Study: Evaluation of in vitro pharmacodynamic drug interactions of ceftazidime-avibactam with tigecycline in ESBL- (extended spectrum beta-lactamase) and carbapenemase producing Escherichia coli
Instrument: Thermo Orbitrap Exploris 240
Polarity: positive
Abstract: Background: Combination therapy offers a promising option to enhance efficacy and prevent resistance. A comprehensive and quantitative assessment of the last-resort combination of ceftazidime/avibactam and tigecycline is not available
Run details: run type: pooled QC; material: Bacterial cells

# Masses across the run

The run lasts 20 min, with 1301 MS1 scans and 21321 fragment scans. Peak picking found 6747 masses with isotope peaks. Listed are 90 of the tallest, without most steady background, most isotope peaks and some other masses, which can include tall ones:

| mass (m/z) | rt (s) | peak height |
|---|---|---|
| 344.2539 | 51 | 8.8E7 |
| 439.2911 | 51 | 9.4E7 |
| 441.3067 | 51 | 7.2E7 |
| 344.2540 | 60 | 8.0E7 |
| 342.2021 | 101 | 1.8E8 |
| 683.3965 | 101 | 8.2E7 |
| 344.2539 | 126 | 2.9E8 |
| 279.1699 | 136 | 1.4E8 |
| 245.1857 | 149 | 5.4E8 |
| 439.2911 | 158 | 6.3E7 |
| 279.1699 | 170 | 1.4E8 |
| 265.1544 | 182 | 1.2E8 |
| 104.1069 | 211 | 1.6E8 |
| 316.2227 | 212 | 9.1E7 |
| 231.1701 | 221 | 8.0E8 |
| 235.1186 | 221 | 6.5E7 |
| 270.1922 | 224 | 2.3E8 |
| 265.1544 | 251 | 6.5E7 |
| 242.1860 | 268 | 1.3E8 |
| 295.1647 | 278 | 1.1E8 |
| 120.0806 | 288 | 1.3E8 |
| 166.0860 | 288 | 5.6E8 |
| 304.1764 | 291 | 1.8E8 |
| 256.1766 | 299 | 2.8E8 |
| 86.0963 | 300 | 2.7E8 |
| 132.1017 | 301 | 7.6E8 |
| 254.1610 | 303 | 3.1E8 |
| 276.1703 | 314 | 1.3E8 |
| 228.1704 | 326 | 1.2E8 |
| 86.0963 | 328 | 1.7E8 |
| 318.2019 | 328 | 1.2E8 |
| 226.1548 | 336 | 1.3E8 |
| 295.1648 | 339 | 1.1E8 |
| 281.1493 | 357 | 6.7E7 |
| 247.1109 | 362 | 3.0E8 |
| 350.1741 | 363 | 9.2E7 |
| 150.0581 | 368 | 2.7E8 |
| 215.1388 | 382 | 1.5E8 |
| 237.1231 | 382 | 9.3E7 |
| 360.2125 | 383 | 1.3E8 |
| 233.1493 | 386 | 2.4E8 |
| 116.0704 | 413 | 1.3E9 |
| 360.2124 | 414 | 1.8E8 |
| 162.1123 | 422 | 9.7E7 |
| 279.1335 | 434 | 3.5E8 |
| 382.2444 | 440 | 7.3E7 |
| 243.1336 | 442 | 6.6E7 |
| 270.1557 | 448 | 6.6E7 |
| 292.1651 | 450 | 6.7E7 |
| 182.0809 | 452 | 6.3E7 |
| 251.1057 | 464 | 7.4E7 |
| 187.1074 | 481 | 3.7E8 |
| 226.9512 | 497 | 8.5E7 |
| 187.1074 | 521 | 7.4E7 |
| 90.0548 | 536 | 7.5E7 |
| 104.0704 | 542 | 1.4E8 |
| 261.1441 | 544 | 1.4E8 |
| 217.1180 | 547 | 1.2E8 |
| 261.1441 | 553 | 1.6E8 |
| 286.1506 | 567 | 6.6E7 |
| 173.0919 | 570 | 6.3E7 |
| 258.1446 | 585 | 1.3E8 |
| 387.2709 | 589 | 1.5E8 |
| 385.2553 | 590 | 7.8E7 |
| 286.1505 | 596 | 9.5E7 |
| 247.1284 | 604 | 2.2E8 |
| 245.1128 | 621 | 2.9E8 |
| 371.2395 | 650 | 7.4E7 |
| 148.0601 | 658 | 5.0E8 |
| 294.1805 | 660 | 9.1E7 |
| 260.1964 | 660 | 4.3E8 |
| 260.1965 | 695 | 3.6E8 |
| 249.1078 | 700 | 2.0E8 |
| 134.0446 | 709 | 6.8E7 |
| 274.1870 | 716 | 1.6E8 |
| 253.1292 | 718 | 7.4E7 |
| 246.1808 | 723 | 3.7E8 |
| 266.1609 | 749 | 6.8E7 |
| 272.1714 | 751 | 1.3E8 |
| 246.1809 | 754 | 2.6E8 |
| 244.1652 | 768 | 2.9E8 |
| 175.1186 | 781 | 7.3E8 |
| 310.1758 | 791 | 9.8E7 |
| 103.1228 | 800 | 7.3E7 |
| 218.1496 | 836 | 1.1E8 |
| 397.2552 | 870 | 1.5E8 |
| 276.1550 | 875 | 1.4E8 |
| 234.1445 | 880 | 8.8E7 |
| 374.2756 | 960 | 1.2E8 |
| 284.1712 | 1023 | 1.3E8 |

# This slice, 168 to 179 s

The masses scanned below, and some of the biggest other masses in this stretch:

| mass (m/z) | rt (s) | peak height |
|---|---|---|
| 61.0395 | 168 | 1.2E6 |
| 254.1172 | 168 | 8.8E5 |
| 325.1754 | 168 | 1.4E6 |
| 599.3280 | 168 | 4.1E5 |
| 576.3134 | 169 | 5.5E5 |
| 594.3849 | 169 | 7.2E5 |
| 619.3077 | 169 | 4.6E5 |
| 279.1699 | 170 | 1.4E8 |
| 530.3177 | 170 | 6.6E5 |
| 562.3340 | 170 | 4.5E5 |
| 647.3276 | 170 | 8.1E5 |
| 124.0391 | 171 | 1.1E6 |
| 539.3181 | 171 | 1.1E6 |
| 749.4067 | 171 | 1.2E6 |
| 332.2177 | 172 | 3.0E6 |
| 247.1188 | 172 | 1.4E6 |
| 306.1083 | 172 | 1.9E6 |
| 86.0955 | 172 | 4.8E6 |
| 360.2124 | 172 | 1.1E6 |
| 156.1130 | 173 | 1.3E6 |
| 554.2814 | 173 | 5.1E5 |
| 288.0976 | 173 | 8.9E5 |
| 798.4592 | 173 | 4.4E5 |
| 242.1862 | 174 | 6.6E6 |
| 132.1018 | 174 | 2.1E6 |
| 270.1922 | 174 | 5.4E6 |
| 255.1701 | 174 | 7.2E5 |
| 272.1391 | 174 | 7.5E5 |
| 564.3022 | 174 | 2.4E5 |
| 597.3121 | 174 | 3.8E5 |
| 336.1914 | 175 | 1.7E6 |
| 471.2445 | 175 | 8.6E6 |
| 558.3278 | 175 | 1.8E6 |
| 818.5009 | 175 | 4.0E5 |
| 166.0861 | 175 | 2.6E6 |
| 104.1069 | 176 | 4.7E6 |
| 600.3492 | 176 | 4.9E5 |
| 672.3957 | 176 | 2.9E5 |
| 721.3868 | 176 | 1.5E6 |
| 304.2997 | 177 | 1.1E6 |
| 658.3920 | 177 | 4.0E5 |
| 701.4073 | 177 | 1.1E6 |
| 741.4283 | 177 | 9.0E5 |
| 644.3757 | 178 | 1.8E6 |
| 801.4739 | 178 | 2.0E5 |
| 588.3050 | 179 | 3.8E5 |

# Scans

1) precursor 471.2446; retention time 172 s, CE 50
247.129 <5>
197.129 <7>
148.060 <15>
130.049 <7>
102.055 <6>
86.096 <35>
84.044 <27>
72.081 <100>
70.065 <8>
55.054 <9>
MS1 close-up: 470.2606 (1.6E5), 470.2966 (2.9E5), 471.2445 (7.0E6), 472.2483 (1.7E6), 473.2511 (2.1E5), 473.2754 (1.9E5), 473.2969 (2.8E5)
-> Composition C21H35N4O8+; not identified further. (p = 0.90).
Fragment ions: 55.054 C4H7+ | 70.065 C4H8N+ | 72.081 C4H10N+ | 84.044 C4H6NO+ | 86.096 C5H12N+ | 102.055 C4H8NO2+ | 130.049 C5H8NO3+ | 148.060 C5H10NO4+ | 197.129 C10H17N2O2+ | 247.129 C10H19N2O5+

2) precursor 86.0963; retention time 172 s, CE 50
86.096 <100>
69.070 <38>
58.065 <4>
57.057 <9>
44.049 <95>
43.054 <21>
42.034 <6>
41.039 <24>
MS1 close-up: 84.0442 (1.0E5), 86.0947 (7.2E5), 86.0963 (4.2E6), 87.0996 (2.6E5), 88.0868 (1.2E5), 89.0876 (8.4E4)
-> Composition C5H12N+; not identified further. May be an in-source fragment. (p = 1.00).
Fragment ions: 41.039 C3H5+ (C2H7N lost) | 42.034 C2H4N+ (C3H8 lost) | 43.054 C3H7+ (C2H5N lost) | 44.049 C2H6N+ (C3H6 lost) | 58.065 C3H8N+ (C2H4 lost) | 69.070 C5H9+ (NH3 lost) | 86.096 C5H12N+ precursor

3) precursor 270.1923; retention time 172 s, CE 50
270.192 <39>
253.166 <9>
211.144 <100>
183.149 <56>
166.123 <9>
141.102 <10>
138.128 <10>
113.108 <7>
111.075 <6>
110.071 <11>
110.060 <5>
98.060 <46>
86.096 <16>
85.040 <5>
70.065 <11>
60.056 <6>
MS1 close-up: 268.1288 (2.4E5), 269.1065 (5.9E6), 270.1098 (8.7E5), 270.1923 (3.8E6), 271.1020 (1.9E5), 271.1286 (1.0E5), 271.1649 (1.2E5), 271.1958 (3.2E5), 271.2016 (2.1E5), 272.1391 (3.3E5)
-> C12H24N5O2+; most likely C12H23N5O2 as [M+H]+. No structure assigned. (p = 0.98).
Fragment ions: 70.065 C4H8N+ | 85.040 C3H5N2O+ | 86.096 C5H12N+ | 98.060 C5H8NO+ | 110.060 C6H8NO+ | 110.071 C5H8N3+ | 113.108 C6H13N2+ | 138.128 C9H16N+ | 141.102 C7H13N2O+ | 166.123 C10H16NO+ | 183.149 C10H19N2O+ (C2H5N3O lost) | 211.144 C11H19N2O2+ (CH5N3 lost) | 253.166 C12H21N4O2+ (NH3 lost) | 270.192 C12H24N5O2+ precursor
Chance of each structure for C12H23N5O2 [M+H]+: cyclo(L-Leu-Arg), CC(C)CC1NC(=O)C(CCCNC(=N)N)NC1=O: 44% | CCC(C)C1NC(=O)C(CCCNC(=N)N)NC1=O (in silico): 7% | none of these: 49%

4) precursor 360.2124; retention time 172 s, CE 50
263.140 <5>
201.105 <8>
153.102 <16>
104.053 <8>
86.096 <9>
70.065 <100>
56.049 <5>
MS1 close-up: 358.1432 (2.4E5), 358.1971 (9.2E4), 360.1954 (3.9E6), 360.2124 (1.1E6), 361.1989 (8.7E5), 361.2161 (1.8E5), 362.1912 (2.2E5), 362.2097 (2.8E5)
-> C16H30N3O6+; most likely C16H29N3O6 as [M+H]+. No structure assigned. (p = 0.91).
Fragment ions: 56.049 C3H6N+ | 70.065 C4H8N+ | 86.096 C5H12N+ | 153.102 C8H13N2O+ | 263.140 C14H19N2O3+

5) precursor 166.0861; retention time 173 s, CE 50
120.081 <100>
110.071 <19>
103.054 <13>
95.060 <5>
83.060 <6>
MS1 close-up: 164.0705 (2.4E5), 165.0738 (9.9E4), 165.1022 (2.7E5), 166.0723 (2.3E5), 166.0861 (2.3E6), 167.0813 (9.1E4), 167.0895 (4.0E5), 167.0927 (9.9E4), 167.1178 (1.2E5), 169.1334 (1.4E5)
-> Composition C9H12NO2+; not identified further. (p = 1.00). Likely class: Carboxylic acids and derivatives. May be an in-source fragment.
Fragment ions: 103.054 C8H7+ (CH5NO2 lost) | 120.081 C8H10N+ (CH2O2 lost)

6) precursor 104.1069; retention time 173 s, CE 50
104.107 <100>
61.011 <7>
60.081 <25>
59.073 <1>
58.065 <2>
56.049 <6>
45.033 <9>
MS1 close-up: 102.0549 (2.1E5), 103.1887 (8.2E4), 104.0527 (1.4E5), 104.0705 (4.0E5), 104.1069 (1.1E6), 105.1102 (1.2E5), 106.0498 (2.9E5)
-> Choline, C5H14NO, [M]+, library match (level 2). SMILES C[N+](C)(C)CCO.
Fragment ions: 45.033 C2H5O+ (C3H9N lost) | 58.065 C3H8N+ dimethyliminium | 60.081 C3H10N+ protonated trimethylamine | 104.107 C5H14NO+ precursor

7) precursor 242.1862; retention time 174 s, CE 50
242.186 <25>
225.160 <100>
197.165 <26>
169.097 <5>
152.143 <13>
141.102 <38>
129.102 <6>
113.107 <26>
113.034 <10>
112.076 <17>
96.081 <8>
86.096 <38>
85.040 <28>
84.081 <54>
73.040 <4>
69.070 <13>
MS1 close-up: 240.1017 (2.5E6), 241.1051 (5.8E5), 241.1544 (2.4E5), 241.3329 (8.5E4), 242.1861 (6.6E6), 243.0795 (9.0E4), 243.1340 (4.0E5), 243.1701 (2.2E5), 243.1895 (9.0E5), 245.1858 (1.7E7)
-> C12H24N3O2+; most likely C12H23N3O2 as [M+H]+. No structure assigned. (p = 0.74).
Fragment ions: 69.070 C5H9+ | 73.040 C2H5N2O+ | 84.081 C5H10N+ | 85.040 C3H5N2O+ | 86.096 C5H12N+ | 96.081 C6H10N+ | 112.076 C6H10NO+ | 113.034 C4H5N2O2+ | 113.107 C6H13N2+ | 129.102 C6H13N2O+ | 141.102 C7H13N2O+ | 152.143 C10H18N+ (C2H6N2O2 lost) | 169.097 C8H13N2O2+ (C4H11N lost) | 197.165 C11H21N2O+ (CH3NO lost) | 225.160 C12H21N2O2+ (NH3 lost) | 242.186 C12H24N3O2+ precursor
Chance of each structure for C12H23N3O2 [M+H]+: 3-(4-aminobutyl)-6-(2-methylpropyl)piperazine-2,5-dione, CC(C)CC1NC(=O)C(CCCCN)NC1=O: 34% | 3-(4-aminobutyl)-6-[(2S)-butan-2-yl]piperazine-2,5-dione, CCC(C)C1NC(=O)C(CCCCN)NC1=O (in silico): 12% | none of these: 54%

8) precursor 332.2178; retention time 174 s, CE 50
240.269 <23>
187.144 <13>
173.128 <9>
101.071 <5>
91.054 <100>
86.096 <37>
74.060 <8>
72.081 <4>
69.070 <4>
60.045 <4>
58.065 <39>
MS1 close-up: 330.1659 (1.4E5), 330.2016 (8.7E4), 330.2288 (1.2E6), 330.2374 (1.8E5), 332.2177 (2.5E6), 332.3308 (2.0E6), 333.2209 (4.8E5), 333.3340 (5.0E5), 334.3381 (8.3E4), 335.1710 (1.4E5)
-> C15H30N3O5+; most likely C15H29N3O5 as [M+H]+. No structure assigned. (p = 0.97).
Fragment ions: 58.065 C3H8N+ | 60.045 C2H6NO+ | 69.070 C5H9+ | 72.081 C4H10N+ | 74.060 C3H8NO+ | 86.096 C5H12N+ | 91.054 C7H7+ | 101.071 C4H9N2O+ | 173.128 C8H17N2O2+ | 187.144 C9H19N2O2+
Chance of each structure for C15H29N3O5 [M+H]+: Ile-Thr-Val, CCC(C)C(N)C(=O)NC(C(=O)NC(C(=O)O)C(C)C)C(C)O: 50% | Leu-Thr-Val, CC(C)CC(N)C(=O)NC(C(=O)NC(C(=O)O)C(C)C)C(C)O: 8% | none of these: 42%

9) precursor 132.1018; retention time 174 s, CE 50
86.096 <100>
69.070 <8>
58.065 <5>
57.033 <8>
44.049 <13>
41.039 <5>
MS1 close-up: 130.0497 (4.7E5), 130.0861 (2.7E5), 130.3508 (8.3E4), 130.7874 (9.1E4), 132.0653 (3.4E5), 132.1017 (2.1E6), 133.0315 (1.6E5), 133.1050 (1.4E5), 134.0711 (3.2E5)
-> C6H13NO2, [M+H]+: Leucine or an isomer (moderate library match). CC(C)CC(N)C(=O)O The spectrum does not separate it from Norleucine (CCCCC(N)C(=O)O).
Fragment ions: 41.039 C3H5+ (C3H9NO2 lost) | 44.049 C2H6N+ (C4H8O2 lost) | 69.070 C5H9+ (CH5NO2 lost) | 86.096 C5H12N+ (CH2O2 lost)

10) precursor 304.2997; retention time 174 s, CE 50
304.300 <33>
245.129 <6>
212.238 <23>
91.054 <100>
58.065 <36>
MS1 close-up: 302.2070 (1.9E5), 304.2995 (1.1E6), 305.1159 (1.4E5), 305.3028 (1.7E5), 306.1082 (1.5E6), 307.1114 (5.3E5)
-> Benzododecinium, CCCCCCCCCCCC[N+](C)(C)Cc1ccccc1 or a close isomer (C21H38N, [M]+). (p = 0.98). Likely class: Benzene and substituted derivatives.
Fragment ions: 58.065 C3H8N+ | 91.054 C7H7+ | 212.238 C14H30N+ (C7H8 lost) | 304.300 C21H38N+ precursor

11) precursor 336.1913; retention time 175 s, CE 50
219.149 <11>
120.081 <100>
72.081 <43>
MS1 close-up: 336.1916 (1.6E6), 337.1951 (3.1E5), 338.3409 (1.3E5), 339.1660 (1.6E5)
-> C17H26N3O4+; most likely C17H25N3O4 as [M+H]+. No structure assigned. (p = 1.00).
Fragment ions: 72.081 C4H10N+ | 120.081 C8H10N+ | 219.149 C13H19N2O+

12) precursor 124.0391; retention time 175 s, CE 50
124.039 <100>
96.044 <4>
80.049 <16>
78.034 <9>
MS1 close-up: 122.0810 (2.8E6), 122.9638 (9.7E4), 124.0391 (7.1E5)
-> [M+H]+ of C6H5NO2, probably nicotinic acid, O=C(O)c1cccnc1. (p = 0.89).
Fragment ions: 78.034 C5H4N+ (CH2O2 lost) | 80.049 C5H6N+ (CO2 lost) | 96.044 C5H6NO+ (CO lost) | 124.039 C6H6NO2+ precursor
Chance of each structure for C6H5NO2 [M+H]+: nicotinic acid, O=C(O)c1cccnc1: 89% | none of these: 11%

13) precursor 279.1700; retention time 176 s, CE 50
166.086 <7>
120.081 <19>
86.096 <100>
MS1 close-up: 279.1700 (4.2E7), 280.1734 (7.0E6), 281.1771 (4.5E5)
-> [M+H]+ of C15H22N2O3; a weak lead is H-Leu-Phe-OH, CC(C)CC(N)C(=O)NC(Cc1ccccc1)C(=O)O or something close to it. (p = 0.53). Likely class: Carboxylic acids and derivatives.
Fragment ions: 86.096 C5H12N+ | 120.081 C8H10N+ | 166.086 C9H12NO2+

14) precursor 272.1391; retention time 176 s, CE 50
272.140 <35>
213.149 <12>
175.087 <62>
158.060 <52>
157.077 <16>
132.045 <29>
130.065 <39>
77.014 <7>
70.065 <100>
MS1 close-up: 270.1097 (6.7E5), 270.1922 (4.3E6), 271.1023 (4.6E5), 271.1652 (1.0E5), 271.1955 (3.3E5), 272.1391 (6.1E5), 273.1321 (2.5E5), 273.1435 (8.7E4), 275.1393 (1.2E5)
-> C15H18N3O2+; most likely C15H17N3O2 as [M+H]+. No structure assigned. (p = 0.89).
Fragment ions: 70.065 C4H8N+ | 77.014 C4HN2+ | 130.065 C9H8N+ | 132.045 C8H6NO+ | 157.077 C10H9N2+ | 158.060 C10H8NO+ | 175.087 C10H11N2O+ (C5H7NO lost) | 272.140 C15H18N3O2+ precursor

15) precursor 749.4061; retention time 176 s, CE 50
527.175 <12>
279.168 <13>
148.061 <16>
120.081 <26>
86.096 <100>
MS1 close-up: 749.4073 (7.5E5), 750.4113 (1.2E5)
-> C36H57N6O11+; most likely C36H56N6O11 as [M+H]+. No structure assigned. This scan alone may not settle the call. (p = 0.73).
Fragment ions: 86.096 C5H12N+ | 120.081 C8H10N+

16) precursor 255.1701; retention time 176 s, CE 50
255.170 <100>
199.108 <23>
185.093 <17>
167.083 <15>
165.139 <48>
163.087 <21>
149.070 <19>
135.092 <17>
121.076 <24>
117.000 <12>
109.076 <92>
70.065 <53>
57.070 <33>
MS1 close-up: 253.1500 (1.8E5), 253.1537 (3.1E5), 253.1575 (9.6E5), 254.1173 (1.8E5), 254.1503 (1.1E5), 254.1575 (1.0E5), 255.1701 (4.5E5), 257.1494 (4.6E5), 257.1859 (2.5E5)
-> Best ion formula, uncertain: C13H23N2O3+. (p = 0.57).
Fragment ions: 57.070 C4H9+ | 70.065 C4H8N+ | 109.076 C6H9N2+ | 121.076 C7H9N2+ | 135.092 C8H11N2+ | 165.139 C10H17N2+ (C3H6O3 lost) | 199.108 C9H15N2O3+ (C4H8 lost) | 255.170 C13H23N2O3+ precursor

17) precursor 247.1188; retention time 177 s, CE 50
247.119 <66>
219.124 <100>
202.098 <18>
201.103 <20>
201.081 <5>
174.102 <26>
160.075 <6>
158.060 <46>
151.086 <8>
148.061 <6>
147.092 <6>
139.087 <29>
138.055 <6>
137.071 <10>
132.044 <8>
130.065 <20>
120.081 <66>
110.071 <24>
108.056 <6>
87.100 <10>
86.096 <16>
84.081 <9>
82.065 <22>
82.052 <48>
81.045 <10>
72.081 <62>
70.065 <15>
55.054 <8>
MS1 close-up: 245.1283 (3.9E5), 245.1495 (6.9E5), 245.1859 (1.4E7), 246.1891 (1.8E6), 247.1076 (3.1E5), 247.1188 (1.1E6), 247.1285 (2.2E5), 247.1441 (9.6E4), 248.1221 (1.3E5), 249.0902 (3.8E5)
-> Best ion formula, uncertain: C12H15N4O2+. (p = 0.54).
Fragment ions: 55.054 C4H7+ | 70.065 C4H8N+ | 72.081 C4H10N+ | 81.045 C4H5N2+ | 82.065 C5H8N+ | 84.081 C5H10N+ | 108.056 C5H6N3+ | 110.071 C5H8N3+ | 120.081 C8H10N+ | 130.065 C9H8N+ | 132.044 C8H6NO+ | 137.071 C7H9N2O+ | 138.055 C7H8NO2+ | 139.087 C7H11N2O+ | 147.092 C9H11N2+ | 151.086 C8H11N2O+ (C4H4N2O lost) | 158.060 C10H8NO+ (C2H7N3O lost) | 160.075 C10H10NO+ (C2H5N3O lost) | 174.102 C10H12N3+ (C2H3NO2 lost) | 202.098 C11H12N3O+ (CH3NO lost) | 219.124 C11H15N4O+ (CO lost) | 247.119 C12H15N4O2+ precursor

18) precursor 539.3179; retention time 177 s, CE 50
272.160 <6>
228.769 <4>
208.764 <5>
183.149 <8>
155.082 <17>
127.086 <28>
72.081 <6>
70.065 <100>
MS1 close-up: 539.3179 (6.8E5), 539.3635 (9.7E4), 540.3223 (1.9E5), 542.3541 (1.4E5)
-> [M+H]+ of C25H42N6O7; a weak lead is CCC(C)C(NC(=O)C1CCCN1C(=O)CN)C(=O)NCC(=O)N1CCCC1C(=O)NC(C(=O)O)C(C)C or something close to it. (p = 0.51).
Fragment ions: 70.065 C4H8N+ | 72.081 C4H10N+ | 127.086 C6H11N2O+ | 155.082 C7H11N2O2+ | 183.149 C10H19N2O+ | 272.160 C12H22N3O4+
Chance of each structure for C25H42N6O7 [M+H]+: CCC(C)C(NC(=O)C1CCCN1C(=O)CN)C(=O)NCC(=O)N1CCCC1C(=O)NC(C(=O)O)C(C)C: 17% | CC(C)CC(NC(=O)C1CCCN1C(=O)CN)C(=O)NCC(=O)N1CCCC1C(=O)NC(C(=O)O)C(C)C (in silico): 5% | none of these: 78%

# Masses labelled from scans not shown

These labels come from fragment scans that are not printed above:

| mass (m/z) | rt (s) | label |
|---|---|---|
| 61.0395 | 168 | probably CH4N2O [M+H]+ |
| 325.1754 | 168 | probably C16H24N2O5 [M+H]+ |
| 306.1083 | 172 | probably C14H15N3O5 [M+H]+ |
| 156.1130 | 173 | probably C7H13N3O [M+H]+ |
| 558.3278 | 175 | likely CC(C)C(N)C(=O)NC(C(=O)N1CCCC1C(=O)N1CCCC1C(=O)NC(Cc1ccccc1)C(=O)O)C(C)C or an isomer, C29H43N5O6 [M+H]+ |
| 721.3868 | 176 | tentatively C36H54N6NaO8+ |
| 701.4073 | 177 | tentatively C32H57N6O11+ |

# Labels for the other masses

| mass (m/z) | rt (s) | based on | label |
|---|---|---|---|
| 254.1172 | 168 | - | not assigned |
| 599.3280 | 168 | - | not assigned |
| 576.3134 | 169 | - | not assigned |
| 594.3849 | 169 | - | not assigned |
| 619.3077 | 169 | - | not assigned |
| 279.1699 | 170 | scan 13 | tentatively H-Leu-Phe-OH or an isomer, C15H22N2O3 [M+H]+ |
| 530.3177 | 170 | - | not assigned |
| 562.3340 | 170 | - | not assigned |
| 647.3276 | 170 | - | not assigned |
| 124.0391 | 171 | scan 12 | likely nicotinic acid, C6H5NO2 [M+H]+ |
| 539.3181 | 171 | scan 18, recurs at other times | tentatively CCC(C)C(NC(=O)C1CCCN1C(=O)CN)C(=O)NCC(=O)N1CCCC1C(=O)NC(C(=O)O)C(C)C or an isomer, C25H42N6O7 [M+H]+ (perhaps background, or a peak's tail) |
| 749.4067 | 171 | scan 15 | probably C36H56N6O11 [M+H]+ |
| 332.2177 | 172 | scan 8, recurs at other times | probably C15H29N3O5 [M+H]+ (perhaps background, or a peak's tail) |
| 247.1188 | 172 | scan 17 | tentatively C12H15N4O2+ |
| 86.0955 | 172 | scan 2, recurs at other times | C5H12N+ (perhaps background, or a peak's tail) |
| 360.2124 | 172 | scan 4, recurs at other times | probably C16H29N3O6 [M+H]+ (perhaps background, or a peak's tail) |
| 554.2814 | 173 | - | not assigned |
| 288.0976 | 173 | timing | probably [M+H-H2O]+ of the molecule that gives 306.1083 (C14H15N3O5) |
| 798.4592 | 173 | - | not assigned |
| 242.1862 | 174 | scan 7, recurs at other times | probably C12H23N3O2 [M+H]+ (perhaps background, or a peak's tail) |
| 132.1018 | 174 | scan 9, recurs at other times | tentatively Leucine or an isomer, C6H13NO2 [M+H]+ (perhaps background, or a peak's tail) |
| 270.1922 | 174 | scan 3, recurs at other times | probably C12H23N5O2 [M+H]+ (perhaps background, or a peak's tail) |
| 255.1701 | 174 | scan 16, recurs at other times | tentatively C13H23N2O3+ (perhaps background, or a peak's tail) |
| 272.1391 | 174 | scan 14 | probably C15H17N3O2 [M+H]+ |
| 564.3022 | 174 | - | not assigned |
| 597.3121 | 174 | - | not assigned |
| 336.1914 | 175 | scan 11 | probably C17H25N3O4 [M+H]+ |
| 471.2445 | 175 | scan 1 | C21H35N4O8+ |
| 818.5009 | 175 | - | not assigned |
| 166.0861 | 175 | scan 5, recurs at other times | C9H12NO2+ (perhaps background, or a peak's tail) |
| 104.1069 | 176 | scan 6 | putatively Choline, C5H14NO [M]+ |
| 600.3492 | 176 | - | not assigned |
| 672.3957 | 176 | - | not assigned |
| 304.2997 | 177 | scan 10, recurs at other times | Benzododecinium or an isomer, C21H38N [M]+, usually a lab contaminant (perhaps background, or a peak's tail) |
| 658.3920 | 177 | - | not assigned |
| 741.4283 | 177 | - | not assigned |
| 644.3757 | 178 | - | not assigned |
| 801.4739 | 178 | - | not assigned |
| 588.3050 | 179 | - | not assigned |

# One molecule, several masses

- At 172 s, 2 masses probably come from one molecule, C14H15N3O5: 306.1083 [M+H]+ and 288.0976 [M+H-H2O]+.